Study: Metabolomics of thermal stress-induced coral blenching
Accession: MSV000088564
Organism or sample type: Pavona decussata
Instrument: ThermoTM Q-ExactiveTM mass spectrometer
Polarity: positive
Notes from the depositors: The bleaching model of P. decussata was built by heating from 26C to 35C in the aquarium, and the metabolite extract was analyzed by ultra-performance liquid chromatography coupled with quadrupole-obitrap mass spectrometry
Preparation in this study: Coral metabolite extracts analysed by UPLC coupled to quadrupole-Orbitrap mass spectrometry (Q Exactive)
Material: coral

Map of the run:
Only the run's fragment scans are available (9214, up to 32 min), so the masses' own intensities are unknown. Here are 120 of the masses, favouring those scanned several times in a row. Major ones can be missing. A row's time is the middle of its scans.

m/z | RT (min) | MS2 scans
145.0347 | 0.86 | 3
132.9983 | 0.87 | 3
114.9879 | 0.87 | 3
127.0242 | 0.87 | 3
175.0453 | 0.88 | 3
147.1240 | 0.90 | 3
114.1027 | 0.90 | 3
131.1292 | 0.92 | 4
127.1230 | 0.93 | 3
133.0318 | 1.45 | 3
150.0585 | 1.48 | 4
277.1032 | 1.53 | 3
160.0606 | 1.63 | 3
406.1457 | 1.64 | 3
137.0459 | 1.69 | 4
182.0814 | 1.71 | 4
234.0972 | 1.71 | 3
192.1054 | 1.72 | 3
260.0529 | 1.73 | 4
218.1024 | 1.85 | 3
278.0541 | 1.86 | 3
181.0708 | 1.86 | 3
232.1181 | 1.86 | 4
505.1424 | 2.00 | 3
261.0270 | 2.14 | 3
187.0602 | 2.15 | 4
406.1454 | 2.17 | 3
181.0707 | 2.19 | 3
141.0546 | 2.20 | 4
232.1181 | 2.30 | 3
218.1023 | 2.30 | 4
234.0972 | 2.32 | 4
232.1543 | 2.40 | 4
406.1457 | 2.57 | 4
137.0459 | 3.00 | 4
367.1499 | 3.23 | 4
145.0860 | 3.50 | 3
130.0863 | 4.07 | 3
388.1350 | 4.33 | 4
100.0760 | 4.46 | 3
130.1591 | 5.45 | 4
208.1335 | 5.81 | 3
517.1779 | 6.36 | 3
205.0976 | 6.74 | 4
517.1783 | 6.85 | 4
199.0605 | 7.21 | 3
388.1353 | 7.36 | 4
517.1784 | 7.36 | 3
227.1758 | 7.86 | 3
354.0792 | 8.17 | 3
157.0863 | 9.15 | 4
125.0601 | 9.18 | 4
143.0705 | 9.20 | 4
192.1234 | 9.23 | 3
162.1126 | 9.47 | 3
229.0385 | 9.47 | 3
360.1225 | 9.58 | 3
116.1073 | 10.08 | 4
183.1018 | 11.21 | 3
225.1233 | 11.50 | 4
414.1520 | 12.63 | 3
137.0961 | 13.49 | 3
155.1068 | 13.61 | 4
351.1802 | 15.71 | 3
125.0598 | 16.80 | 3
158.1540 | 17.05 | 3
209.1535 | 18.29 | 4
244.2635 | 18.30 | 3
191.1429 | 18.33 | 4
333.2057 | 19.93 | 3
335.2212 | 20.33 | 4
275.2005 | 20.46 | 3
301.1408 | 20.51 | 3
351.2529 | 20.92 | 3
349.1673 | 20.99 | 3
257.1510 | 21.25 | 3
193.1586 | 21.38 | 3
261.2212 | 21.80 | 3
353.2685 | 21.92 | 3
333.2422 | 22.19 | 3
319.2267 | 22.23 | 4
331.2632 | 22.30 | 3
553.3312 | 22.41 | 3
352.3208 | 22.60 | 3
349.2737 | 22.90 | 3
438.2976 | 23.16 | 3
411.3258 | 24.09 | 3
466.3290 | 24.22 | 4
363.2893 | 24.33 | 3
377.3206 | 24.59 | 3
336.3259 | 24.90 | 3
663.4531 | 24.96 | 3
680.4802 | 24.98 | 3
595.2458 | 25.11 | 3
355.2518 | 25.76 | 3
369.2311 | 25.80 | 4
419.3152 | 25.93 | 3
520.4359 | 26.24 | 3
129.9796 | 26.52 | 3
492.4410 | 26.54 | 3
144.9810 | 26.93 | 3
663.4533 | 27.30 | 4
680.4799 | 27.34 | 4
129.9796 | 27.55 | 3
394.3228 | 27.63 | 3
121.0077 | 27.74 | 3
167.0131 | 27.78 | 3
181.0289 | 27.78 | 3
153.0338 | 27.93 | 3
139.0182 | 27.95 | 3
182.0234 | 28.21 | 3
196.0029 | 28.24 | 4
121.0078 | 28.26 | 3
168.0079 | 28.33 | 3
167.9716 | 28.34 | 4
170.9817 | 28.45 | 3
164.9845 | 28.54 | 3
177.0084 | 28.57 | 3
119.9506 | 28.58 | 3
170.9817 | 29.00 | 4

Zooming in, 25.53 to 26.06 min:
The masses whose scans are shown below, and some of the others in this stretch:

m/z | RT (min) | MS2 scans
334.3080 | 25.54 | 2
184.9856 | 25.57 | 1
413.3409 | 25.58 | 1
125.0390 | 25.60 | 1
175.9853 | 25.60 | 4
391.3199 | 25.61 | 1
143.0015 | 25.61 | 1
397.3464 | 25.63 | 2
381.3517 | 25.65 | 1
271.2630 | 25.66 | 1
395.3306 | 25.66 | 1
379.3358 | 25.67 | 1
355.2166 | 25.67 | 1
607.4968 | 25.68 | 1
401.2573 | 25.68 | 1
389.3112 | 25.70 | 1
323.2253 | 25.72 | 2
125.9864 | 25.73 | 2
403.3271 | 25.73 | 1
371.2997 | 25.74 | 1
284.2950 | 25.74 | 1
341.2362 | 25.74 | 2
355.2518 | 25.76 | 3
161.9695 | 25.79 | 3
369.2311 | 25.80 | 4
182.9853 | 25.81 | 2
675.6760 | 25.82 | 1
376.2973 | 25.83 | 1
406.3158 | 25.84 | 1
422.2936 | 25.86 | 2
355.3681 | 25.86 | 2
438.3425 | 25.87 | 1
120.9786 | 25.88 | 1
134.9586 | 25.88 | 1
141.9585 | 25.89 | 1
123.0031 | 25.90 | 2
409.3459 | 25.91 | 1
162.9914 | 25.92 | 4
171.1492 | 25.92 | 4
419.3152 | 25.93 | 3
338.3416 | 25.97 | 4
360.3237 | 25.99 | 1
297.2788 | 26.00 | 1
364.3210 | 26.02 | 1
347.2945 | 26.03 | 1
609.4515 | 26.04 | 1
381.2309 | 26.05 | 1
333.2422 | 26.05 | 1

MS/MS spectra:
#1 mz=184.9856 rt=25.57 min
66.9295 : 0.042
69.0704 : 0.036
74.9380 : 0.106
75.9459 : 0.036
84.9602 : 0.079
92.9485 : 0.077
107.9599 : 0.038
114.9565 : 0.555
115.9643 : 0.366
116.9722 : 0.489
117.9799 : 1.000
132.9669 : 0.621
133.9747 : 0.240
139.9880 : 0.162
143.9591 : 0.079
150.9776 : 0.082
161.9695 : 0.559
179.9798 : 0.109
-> Likely inorganic or metal-containing ion.

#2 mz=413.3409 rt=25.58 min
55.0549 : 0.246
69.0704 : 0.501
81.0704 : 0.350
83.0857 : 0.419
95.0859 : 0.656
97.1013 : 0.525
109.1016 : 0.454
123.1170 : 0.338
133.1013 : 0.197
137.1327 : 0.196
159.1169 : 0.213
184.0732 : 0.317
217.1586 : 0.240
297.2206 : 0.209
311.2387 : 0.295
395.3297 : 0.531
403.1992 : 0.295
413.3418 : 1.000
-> Low-mass fragments fit 159.1169 C12H15+, 137.1327 C10H17+, 133.1013 C10H13+, 123.1170 C9H15+, 109.1016 C8H13+, 97.1013 C7H13+, 95.0859 C7H11+, 83.0857 C6H11+, 81.0704 C6H9+, 69.0704 C5H9+, 55.0549 C4H7+.

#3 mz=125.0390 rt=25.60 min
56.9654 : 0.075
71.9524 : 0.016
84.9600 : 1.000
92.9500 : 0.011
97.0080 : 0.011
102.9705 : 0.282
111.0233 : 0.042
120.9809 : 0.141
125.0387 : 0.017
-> Likely inorganic or metal-containing ion.

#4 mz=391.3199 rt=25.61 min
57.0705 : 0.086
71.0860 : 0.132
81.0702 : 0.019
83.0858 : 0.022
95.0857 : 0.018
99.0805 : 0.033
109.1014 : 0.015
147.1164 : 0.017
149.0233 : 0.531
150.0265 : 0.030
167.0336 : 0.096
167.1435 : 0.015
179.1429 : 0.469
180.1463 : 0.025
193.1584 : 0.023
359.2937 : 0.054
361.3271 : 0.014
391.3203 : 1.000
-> Best ion formula, uncertain: C25H43O3+.
Chance of each structure for C25H42O3 [M+H]+:
  CCCCCc1oc(C=CCCCCCCCCCCC(=O)OC)c(C)c1C (in silico), p=0.21
  not listed, p=0.79
Assigned peaks:
  391.3203 precursor
  193.1584 C13H21O+ (C12H22O2 lost)
  179.1429 C12H19O+
  99.0805 C6H11O+
  83.0858 C6H11+
  71.0860 C5H11+
  57.0705 C4H9+

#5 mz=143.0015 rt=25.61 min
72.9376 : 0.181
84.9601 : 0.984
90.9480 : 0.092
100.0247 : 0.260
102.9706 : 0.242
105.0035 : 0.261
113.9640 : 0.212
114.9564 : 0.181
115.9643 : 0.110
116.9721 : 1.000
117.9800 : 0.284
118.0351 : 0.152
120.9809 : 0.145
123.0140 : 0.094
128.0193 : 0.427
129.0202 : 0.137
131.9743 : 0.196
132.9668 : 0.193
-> Likely inorganic or metal-containing ion.

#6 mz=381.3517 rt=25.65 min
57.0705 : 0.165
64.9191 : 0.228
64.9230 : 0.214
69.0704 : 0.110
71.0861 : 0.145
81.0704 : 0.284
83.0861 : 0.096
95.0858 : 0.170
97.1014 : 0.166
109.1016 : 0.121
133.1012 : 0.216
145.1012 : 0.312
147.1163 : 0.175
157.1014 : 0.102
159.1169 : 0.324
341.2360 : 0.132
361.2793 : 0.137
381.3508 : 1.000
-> Best ion formula, uncertain: C28H45+.
Assigned peaks:
  381.3508 precursor
  159.1169 C12H15+
  157.1014 C12H13+
  147.1163 C11H15+
  145.1012 C11H13+
  133.1012 C10H13+
  109.1016 C8H13+
  97.1014 C7H13+
  95.0858 C7H11+
  83.0861 C6H11+
  81.0704 C6H9+
  71.0861 C5H11+
  69.0704 C5H9+
  57.0705 C4H9+

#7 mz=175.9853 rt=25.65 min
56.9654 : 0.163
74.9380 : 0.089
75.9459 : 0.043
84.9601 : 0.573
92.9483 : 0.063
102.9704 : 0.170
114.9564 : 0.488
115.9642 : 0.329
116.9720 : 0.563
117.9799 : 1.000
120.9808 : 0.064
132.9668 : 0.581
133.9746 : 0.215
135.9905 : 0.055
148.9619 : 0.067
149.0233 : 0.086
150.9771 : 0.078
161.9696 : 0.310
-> Likely inorganic or metal-containing ion.

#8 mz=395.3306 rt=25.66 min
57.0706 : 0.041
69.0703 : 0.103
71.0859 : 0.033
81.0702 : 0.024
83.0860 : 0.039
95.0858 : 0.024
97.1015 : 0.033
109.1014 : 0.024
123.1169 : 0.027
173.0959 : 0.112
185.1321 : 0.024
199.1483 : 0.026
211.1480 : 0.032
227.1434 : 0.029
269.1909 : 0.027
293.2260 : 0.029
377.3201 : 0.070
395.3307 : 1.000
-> Best ion formula, uncertain: C28H43O+.
Assigned peaks:
  395.3307 precursor
  377.3201 C28H41+ (H2O lost)
  293.2260 C22H29+ (C6H14O lost)
  269.1909 C19H25O+ (C9H18 lost)
  227.1434 C16H19O+ (C12H24 lost)
  211.1480 C16H19+ (C12H24O lost)
  199.1483 C15H19+ (C13H24O lost)
  185.1321 C14H17+
  173.0959 C12H13O+
  123.1169 C9H15+
  109.1014 C8H13+
  97.1015 C7H13+
  95.0858 C7H11+
  83.0860 C6H11+
  81.0702 C6H9+
  71.0859 C5H11+
  69.0703 C5H9+
  57.0706 C4H9+

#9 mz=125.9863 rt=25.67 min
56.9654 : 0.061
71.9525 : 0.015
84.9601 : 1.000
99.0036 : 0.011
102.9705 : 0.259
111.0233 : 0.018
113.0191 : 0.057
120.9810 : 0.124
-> Reads as calcium adduct ion (CaC3H4NO2+).

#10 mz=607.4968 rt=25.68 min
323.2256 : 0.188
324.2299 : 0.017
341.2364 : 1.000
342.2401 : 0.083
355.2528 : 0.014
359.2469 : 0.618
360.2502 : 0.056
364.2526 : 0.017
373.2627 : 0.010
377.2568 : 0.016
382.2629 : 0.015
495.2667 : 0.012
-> Tentative formulas, best first: C36H68N2O3P+ 0.08.

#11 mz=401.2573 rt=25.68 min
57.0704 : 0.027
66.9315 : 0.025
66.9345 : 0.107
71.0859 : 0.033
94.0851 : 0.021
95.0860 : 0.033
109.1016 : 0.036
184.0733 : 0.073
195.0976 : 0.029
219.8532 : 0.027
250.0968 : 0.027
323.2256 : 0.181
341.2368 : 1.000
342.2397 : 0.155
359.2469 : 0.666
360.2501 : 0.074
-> Losses from the precursor: C2H2O to 359.2469, C2H4O2 to 341.2368.

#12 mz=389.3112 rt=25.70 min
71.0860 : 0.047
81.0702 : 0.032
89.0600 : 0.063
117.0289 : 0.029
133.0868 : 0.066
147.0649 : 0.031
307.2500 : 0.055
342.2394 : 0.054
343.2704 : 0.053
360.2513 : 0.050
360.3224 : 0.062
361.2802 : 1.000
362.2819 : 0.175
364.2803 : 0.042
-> Losses from the precursor: C2H4 to 361.2802. Low-mass fragments fit 133.0868 C6H13O3+, 89.0600 C4H9O2+.

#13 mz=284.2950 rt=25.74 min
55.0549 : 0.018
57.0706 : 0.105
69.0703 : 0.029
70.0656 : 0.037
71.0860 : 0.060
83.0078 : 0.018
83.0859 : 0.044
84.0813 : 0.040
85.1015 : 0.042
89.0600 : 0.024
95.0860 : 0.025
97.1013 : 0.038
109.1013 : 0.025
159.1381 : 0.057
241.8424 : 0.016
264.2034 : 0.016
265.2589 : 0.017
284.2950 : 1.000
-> Likely formula C18H37NO ([M+H]+, ion C18H38NO+).
Chance of each structure for C18H37NO [M+H]+:
  N-octadecylidenehydroxylamine, CCCCCCCCCCCCCCCCCC=NO, p=0.15
  not listed, p=0.85
Assigned peaks:
  284.2950 precursor
  109.1013 C8H13+
  97.1013 C7H13+ (C11H25NO lost)
  95.0860 C7H11+
  85.1015 C6H13+ (C12H25NO lost)
  84.0813 C5H10N+
  83.0859 C6H11+
  71.0860 C5H11+
  70.0656 C4H8N+
  69.0703 C5H9+
  57.0706 C4H9+
  55.0549 C4H7+

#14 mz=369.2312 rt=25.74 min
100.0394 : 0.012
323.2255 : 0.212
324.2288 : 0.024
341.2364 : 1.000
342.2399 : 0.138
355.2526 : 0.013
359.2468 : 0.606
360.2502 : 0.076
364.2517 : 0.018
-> Losses from the precursor: CO to 341.2364, CH2O2 to 323.2255.

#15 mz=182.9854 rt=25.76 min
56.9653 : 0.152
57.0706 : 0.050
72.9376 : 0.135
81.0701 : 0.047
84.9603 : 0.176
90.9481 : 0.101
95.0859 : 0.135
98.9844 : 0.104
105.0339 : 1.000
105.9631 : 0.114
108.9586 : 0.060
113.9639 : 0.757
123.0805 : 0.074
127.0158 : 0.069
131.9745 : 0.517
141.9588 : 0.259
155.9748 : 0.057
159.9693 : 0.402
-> Likely inorganic or metal-containing ion.

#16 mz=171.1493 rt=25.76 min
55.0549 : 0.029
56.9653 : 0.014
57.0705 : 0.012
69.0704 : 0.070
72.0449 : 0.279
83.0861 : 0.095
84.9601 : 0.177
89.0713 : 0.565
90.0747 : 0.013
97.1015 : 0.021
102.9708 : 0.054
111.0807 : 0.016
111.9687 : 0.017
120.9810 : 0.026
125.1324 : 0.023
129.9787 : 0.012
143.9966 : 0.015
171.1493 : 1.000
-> Tentatively 3-Cyclohexyl-1,1-dimethylurea, CN(C)C(=O)NC1CCCCC1 (C9H18N2O, [M+H]+).
Chance of each structure for C9H18N2O [M+H]+:
  3-Cyclohexyl-1,1-dimethylurea, CN(C)C(=O)NC1CCCCC1, p=0.62
  not listed, p=0.38
Assigned peaks:
  171.1493 precursor
  89.0713 C3H9N2O+ (C6H10 lost)
  83.0861 C6H11+ (C3H8N2O lost)
  72.0449 C3H6NO+ (C6H13N lost)
  69.0704 C5H9+ (C4H10N2O lost)
  55.0549 C4H7+ (C5H12N2O lost)

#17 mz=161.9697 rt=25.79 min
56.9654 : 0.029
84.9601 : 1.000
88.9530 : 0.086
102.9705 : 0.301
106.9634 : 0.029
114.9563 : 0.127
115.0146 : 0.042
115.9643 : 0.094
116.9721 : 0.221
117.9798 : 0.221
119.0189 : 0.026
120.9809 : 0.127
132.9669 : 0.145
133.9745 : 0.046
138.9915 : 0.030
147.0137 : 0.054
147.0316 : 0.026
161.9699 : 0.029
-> Likely inorganic or metal-containing ion.

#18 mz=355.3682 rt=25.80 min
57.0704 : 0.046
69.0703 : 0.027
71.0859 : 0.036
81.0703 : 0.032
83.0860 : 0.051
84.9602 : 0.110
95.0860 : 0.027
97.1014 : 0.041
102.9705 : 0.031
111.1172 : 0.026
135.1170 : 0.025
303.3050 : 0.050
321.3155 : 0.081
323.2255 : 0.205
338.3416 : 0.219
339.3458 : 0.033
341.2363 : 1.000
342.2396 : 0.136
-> Best ion formula, uncertain: C22H47N2O+. Much of the strong signal is not assigned to this ion.

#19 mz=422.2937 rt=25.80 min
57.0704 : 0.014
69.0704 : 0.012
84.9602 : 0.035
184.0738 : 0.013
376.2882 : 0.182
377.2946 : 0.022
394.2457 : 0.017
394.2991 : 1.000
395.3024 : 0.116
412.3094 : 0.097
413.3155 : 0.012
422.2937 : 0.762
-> Losses from the precursor: CO to 394.2991, CH2O2 to 376.2882. Tentative formulas, best first: C21H44NO5S+ 0.63. Top candidate: [M+H]+ of C21H43NO5S. Under C21H44NO5S+: fragment formulas: 394.2991 C20H44NO4S+, 376.2882 C20H42NO3S+.

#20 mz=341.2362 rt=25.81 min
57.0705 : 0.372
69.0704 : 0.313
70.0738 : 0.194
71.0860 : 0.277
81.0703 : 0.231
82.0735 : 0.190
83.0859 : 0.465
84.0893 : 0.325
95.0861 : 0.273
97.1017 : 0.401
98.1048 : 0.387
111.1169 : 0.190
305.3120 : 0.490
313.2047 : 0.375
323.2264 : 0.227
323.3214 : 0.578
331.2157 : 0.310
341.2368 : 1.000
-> Losses from the precursor: H2O to 323.2264, C2H4 to 313.2047. Low-mass fragments fit 111.1169 C8H15+, 97.1017 C7H13+, 95.0861 C7H11+, 83.0859 C6H11+, 81.0703 C6H9+, 71.0860 C5H11+, 69.0704 C5H9+, 57.0705 C4H9+.

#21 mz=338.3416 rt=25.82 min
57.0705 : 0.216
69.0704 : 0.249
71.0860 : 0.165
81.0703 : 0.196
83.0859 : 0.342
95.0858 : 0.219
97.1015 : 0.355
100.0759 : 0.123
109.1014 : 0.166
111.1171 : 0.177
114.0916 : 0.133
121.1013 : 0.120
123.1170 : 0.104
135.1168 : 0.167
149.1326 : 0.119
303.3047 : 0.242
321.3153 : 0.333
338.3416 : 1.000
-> Composition C22H44NO+; not identified further. Class: Fatty Acyls.
Assigned peaks:
  338.3416 precursor
  321.3153 C22H41O+ (NH3 lost)
  303.3047 C22H39+ (H2O + NH3 lost)
  149.1326 C11H17+
  135.1168 C10H15+
  123.1170 C9H15+
  121.1013 C9H13+
  114.0916 C6H12NO+
  111.1171 C8H15+
  109.1014 C8H13+
  100.0759 C5H10NO+
  97.1015 C7H13+
  95.0858 C7H11+
  83.0859 C6H11+
  81.0703 C6H9+
  71.0860 C5H11+
  69.0704 C5H9+
  57.0705 C4H9+

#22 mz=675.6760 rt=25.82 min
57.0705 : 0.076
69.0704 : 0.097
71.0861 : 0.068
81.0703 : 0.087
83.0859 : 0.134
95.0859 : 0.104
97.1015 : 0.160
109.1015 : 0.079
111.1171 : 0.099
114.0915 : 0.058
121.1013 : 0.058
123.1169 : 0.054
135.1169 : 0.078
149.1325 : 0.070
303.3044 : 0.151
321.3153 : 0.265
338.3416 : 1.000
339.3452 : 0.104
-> Best ion formula, uncertain: C44H87N2O2+.
Assigned peaks:
  338.3416 C22H44NO+
  321.3153 C22H41O+
  303.3044 C22H39+
  149.1325 C11H17+
  135.1169 C10H15+
  123.1169 C9H15+
  121.1013 C9H13+
  114.0915 C6H12NO+
  111.1171 C8H15+
  109.1015 C8H13+
  97.1015 C7H13+
  95.0859 C7H11+
  83.0859 C6H11+
  81.0703 C6H9+
  71.0861 C5H11+
  69.0704 C5H9+
  57.0705 C4H9+

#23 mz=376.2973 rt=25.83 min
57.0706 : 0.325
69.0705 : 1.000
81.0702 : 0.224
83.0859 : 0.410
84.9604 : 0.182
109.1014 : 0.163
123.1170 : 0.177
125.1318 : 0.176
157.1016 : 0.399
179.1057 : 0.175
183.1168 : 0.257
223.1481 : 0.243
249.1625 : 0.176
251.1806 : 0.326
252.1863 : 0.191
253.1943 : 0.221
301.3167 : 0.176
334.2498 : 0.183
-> Tentatively the lipid FA 22:1 amide (C22H43NO, [M+K]+). Another ion of the same compound would help confirm this.
Assigned peaks:
  253.1943 C14H30KO+ (C8H13N lost)
  249.1625 C14H26KO+ (C8H17N lost)
  125.1318 C9H17+
  123.1170 C9H15+
  109.1014 C8H13+
  83.0859 C6H11+
  81.0702 C6H9+
  69.0705 C5H9+
  57.0706 C4H9+

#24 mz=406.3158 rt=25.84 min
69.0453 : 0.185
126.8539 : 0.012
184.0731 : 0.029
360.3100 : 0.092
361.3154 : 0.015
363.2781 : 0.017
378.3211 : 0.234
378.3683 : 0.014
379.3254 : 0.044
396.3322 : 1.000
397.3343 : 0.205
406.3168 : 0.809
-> Losses from the precursor: CO to 378.3211. Low-mass fragments fit 69.0453 C3H5N2+.

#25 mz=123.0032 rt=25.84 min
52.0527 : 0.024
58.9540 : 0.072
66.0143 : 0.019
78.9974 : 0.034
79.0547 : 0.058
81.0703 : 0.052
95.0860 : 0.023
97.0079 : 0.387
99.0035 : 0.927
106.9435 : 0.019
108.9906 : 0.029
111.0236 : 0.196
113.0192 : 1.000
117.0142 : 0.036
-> No annotation.

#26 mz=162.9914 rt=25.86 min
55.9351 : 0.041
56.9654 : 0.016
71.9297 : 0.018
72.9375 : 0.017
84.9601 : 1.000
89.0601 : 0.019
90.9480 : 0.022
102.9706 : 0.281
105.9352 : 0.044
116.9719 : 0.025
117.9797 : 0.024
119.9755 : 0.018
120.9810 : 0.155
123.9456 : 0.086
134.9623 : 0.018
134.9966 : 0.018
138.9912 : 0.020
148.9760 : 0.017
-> Likely inorganic or metal-containing ion.

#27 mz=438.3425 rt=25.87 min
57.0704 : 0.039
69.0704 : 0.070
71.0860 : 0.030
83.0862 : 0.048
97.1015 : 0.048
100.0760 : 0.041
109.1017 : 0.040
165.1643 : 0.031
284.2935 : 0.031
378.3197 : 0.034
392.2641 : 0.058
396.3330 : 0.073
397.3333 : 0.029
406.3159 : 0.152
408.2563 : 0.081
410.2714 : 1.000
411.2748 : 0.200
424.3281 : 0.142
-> Losses from the precursor: CH4O to 406.3159. Low-mass fragments fit 69.0704 C5H9+.

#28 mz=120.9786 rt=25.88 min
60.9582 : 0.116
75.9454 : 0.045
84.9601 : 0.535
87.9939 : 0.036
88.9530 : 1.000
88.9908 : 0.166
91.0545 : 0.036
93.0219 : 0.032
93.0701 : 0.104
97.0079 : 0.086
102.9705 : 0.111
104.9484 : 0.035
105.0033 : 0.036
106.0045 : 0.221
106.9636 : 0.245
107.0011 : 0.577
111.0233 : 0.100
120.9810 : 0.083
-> Reads as nickel adduct ion (NiC2H7O2+).

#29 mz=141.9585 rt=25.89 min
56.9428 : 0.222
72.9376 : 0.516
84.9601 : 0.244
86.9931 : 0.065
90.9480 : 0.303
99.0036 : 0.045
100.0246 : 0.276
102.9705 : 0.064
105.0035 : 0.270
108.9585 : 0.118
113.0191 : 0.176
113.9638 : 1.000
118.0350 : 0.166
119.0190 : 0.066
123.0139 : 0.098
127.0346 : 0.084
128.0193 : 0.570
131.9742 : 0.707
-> Reads as iron adduct ion (FeC3H4NO2+).

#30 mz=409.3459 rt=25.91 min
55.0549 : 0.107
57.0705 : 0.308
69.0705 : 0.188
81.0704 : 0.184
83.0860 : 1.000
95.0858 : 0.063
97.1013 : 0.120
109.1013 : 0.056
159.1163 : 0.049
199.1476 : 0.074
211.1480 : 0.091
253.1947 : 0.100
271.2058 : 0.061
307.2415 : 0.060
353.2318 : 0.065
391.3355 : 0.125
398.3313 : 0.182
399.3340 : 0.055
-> Best ion formula, uncertain: C29H45O+.
Assigned peaks:
  391.3355 C29H43+ (H2O lost)
  307.2415 C23H31+ (C6H14O lost)
  271.2058 C19H27O+ (C10H18 lost)
  253.1947 C19H25+ (C10H20O lost)
  211.1480 C16H19+ (C13H26O lost)
  199.1476 C15H19+
  159.1163 C12H15+
  109.1013 C8H13+
  97.1013 C7H13+
  95.0858 C7H11+
  83.0860 C6H11+
  81.0704 C6H9+
  69.0705 C5H9+
  57.0705 C4H9+
  55.0549 C4H7+

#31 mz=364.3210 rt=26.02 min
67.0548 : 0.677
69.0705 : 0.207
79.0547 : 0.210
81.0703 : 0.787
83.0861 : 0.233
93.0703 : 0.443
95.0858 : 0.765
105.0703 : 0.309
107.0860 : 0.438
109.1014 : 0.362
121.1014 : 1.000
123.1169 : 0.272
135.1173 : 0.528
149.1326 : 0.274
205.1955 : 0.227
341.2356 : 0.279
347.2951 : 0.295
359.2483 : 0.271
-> Tentatively the lipid FA 23:4 (C23H38O2, [M+NH4]+).
Assigned peaks:
  347.2951 C23H39O2+ (NH3 lost)
  205.1955 C15H25+ (C8H17NO2 lost)
  149.1326 C11H17+
  135.1173 C10H15+
  123.1169 C9H15+
  121.1014 C9H13+
  109.1014 C8H13+
  107.0860 C8H11+
  105.0703 C8H9+
  95.0858 C7H11+
  93.0703 C7H9+
  83.0861 C6H11+
  81.0703 C6H9+
  79.0547 C6H7+
  69.0705 C5H9+
  67.0548 C5H7+

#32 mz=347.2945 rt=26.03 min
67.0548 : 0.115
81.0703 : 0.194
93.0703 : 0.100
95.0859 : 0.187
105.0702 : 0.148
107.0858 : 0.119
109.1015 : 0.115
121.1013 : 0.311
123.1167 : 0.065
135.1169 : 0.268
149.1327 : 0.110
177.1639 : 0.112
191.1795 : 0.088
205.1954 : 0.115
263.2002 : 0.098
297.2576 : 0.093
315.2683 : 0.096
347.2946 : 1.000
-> Comes out with scan 31, and together they fit one molecule, C23H38O2, as [M+NH4]+ there and [M+H]+ here. So this ion is probably C23H39O2+.
Assigned peaks:
  347.2946 precursor
  315.2683 C22H35O+ (CH4O lost)
  297.2576 C22H33+
  263.2002 C17H27O2+ (C6H12 lost)
  205.1954 C15H25+ (C8H14O2 lost)
  191.1795 C14H23+ (C9H16O2 lost)
  177.1639 C13H21+ (C10H18O2 lost)
  149.1327 C11H17+ (C12H22O2 lost)
  135.1169 C10H15+
  123.1167 C9H15+
  121.1013 C9H13+
  109.1015 C8H13+
  107.0858 C8H11+
  105.0702 C8H9+
  95.0859 C7H11+
  93.0703 C7H9+
  81.0703 C6H9+
  67.0548 C5H7+

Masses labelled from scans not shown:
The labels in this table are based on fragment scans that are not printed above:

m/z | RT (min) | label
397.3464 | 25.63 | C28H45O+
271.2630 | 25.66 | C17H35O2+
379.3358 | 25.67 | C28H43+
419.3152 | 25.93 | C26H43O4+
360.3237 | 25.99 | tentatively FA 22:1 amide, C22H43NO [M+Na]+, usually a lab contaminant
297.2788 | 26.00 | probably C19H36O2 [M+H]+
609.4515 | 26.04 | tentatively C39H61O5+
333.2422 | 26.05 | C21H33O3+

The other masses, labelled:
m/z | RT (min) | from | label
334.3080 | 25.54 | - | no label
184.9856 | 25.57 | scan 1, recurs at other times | probably an inorganic or metal-containing ion (perhaps background, or a peak's tail)
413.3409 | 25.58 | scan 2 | no label
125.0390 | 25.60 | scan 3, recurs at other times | probably an inorganic or metal-containing ion (perhaps background, or a peak's tail)
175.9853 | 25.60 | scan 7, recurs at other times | probably an inorganic or metal-containing ion (perhaps background, or a peak's tail)
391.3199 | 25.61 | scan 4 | tentatively C25H43O3+
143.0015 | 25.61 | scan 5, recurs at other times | probably an inorganic or metal-containing ion (perhaps background, or a peak's tail)
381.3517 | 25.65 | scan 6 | tentatively C28H45+
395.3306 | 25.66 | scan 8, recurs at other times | tentatively C28H43O+ (perhaps background, or a peak's tail)
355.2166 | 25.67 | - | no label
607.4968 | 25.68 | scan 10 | no label
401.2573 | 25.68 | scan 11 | no label
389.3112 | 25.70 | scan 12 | no label
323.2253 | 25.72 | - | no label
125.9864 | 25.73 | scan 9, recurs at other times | probably a calcium adduct ion (perhaps background, or a peak's tail)
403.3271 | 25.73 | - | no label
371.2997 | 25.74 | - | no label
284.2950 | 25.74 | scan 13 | probably C18H37NO [M+H]+
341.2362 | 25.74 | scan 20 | no label
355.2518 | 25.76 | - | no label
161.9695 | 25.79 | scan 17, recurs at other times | probably an inorganic or metal-containing ion (perhaps background, or a peak's tail)
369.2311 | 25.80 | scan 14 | no label
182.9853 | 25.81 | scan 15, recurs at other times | probably an inorganic or metal-containing ion (perhaps background, or a peak's tail)
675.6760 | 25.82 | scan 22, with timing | probably [2M+H]+ of the molecule that gives 376.2973 (tentatively FA 22:1 amide), usually a lab contaminant
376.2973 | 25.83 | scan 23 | tentatively FA 22:1 amide, C22H43NO [M+K]+, usually a lab contaminant
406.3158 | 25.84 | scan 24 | no label
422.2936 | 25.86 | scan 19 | no label
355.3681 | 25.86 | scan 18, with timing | probably [M+NH4]+ of the molecule that gives 376.2973 (tentatively FA 22:1 amide), usually a lab contaminant
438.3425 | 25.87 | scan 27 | no label
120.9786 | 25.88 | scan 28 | probably a nickel adduct ion
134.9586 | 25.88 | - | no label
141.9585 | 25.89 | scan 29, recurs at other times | probably an iron adduct ion (perhaps background, or a peak's tail)
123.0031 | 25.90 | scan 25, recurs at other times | no label (perhaps background, or a peak's tail)
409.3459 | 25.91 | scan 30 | tentatively C29H45O+
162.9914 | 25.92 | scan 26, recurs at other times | probably an inorganic or metal-containing ion (perhaps background, or a peak's tail)
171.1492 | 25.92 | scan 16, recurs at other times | tentatively 3-Cyclohexyl-1,1-dimethylurea, C9H18N2O [M+H]+ (perhaps background, or a peak's tail)
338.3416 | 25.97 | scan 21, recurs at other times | C22H44NO+ (perhaps background, or a peak's tail)
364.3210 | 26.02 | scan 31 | tentatively FA 23:4, C23H38O2 [M+NH4]+
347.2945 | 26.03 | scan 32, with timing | probably [M+H]+ of the molecule that gives 364.3210 (tentatively FA 23:4)
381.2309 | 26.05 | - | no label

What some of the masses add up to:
- At 25.83 min, 3 masses probably come from one molecule, tentatively FA 22:1 amide (C22H43NO), usually a lab contaminant: 376.2973 [M+K]+, 355.3681 [M+NH4]+ and 675.6760 [2M+H]+.
- At 26.02 min, 2 masses probably come from one molecule, tentatively FA 23:4 (C23H38O2): 364.3210 [M+NH4]+ and 347.2945 [M+H]+.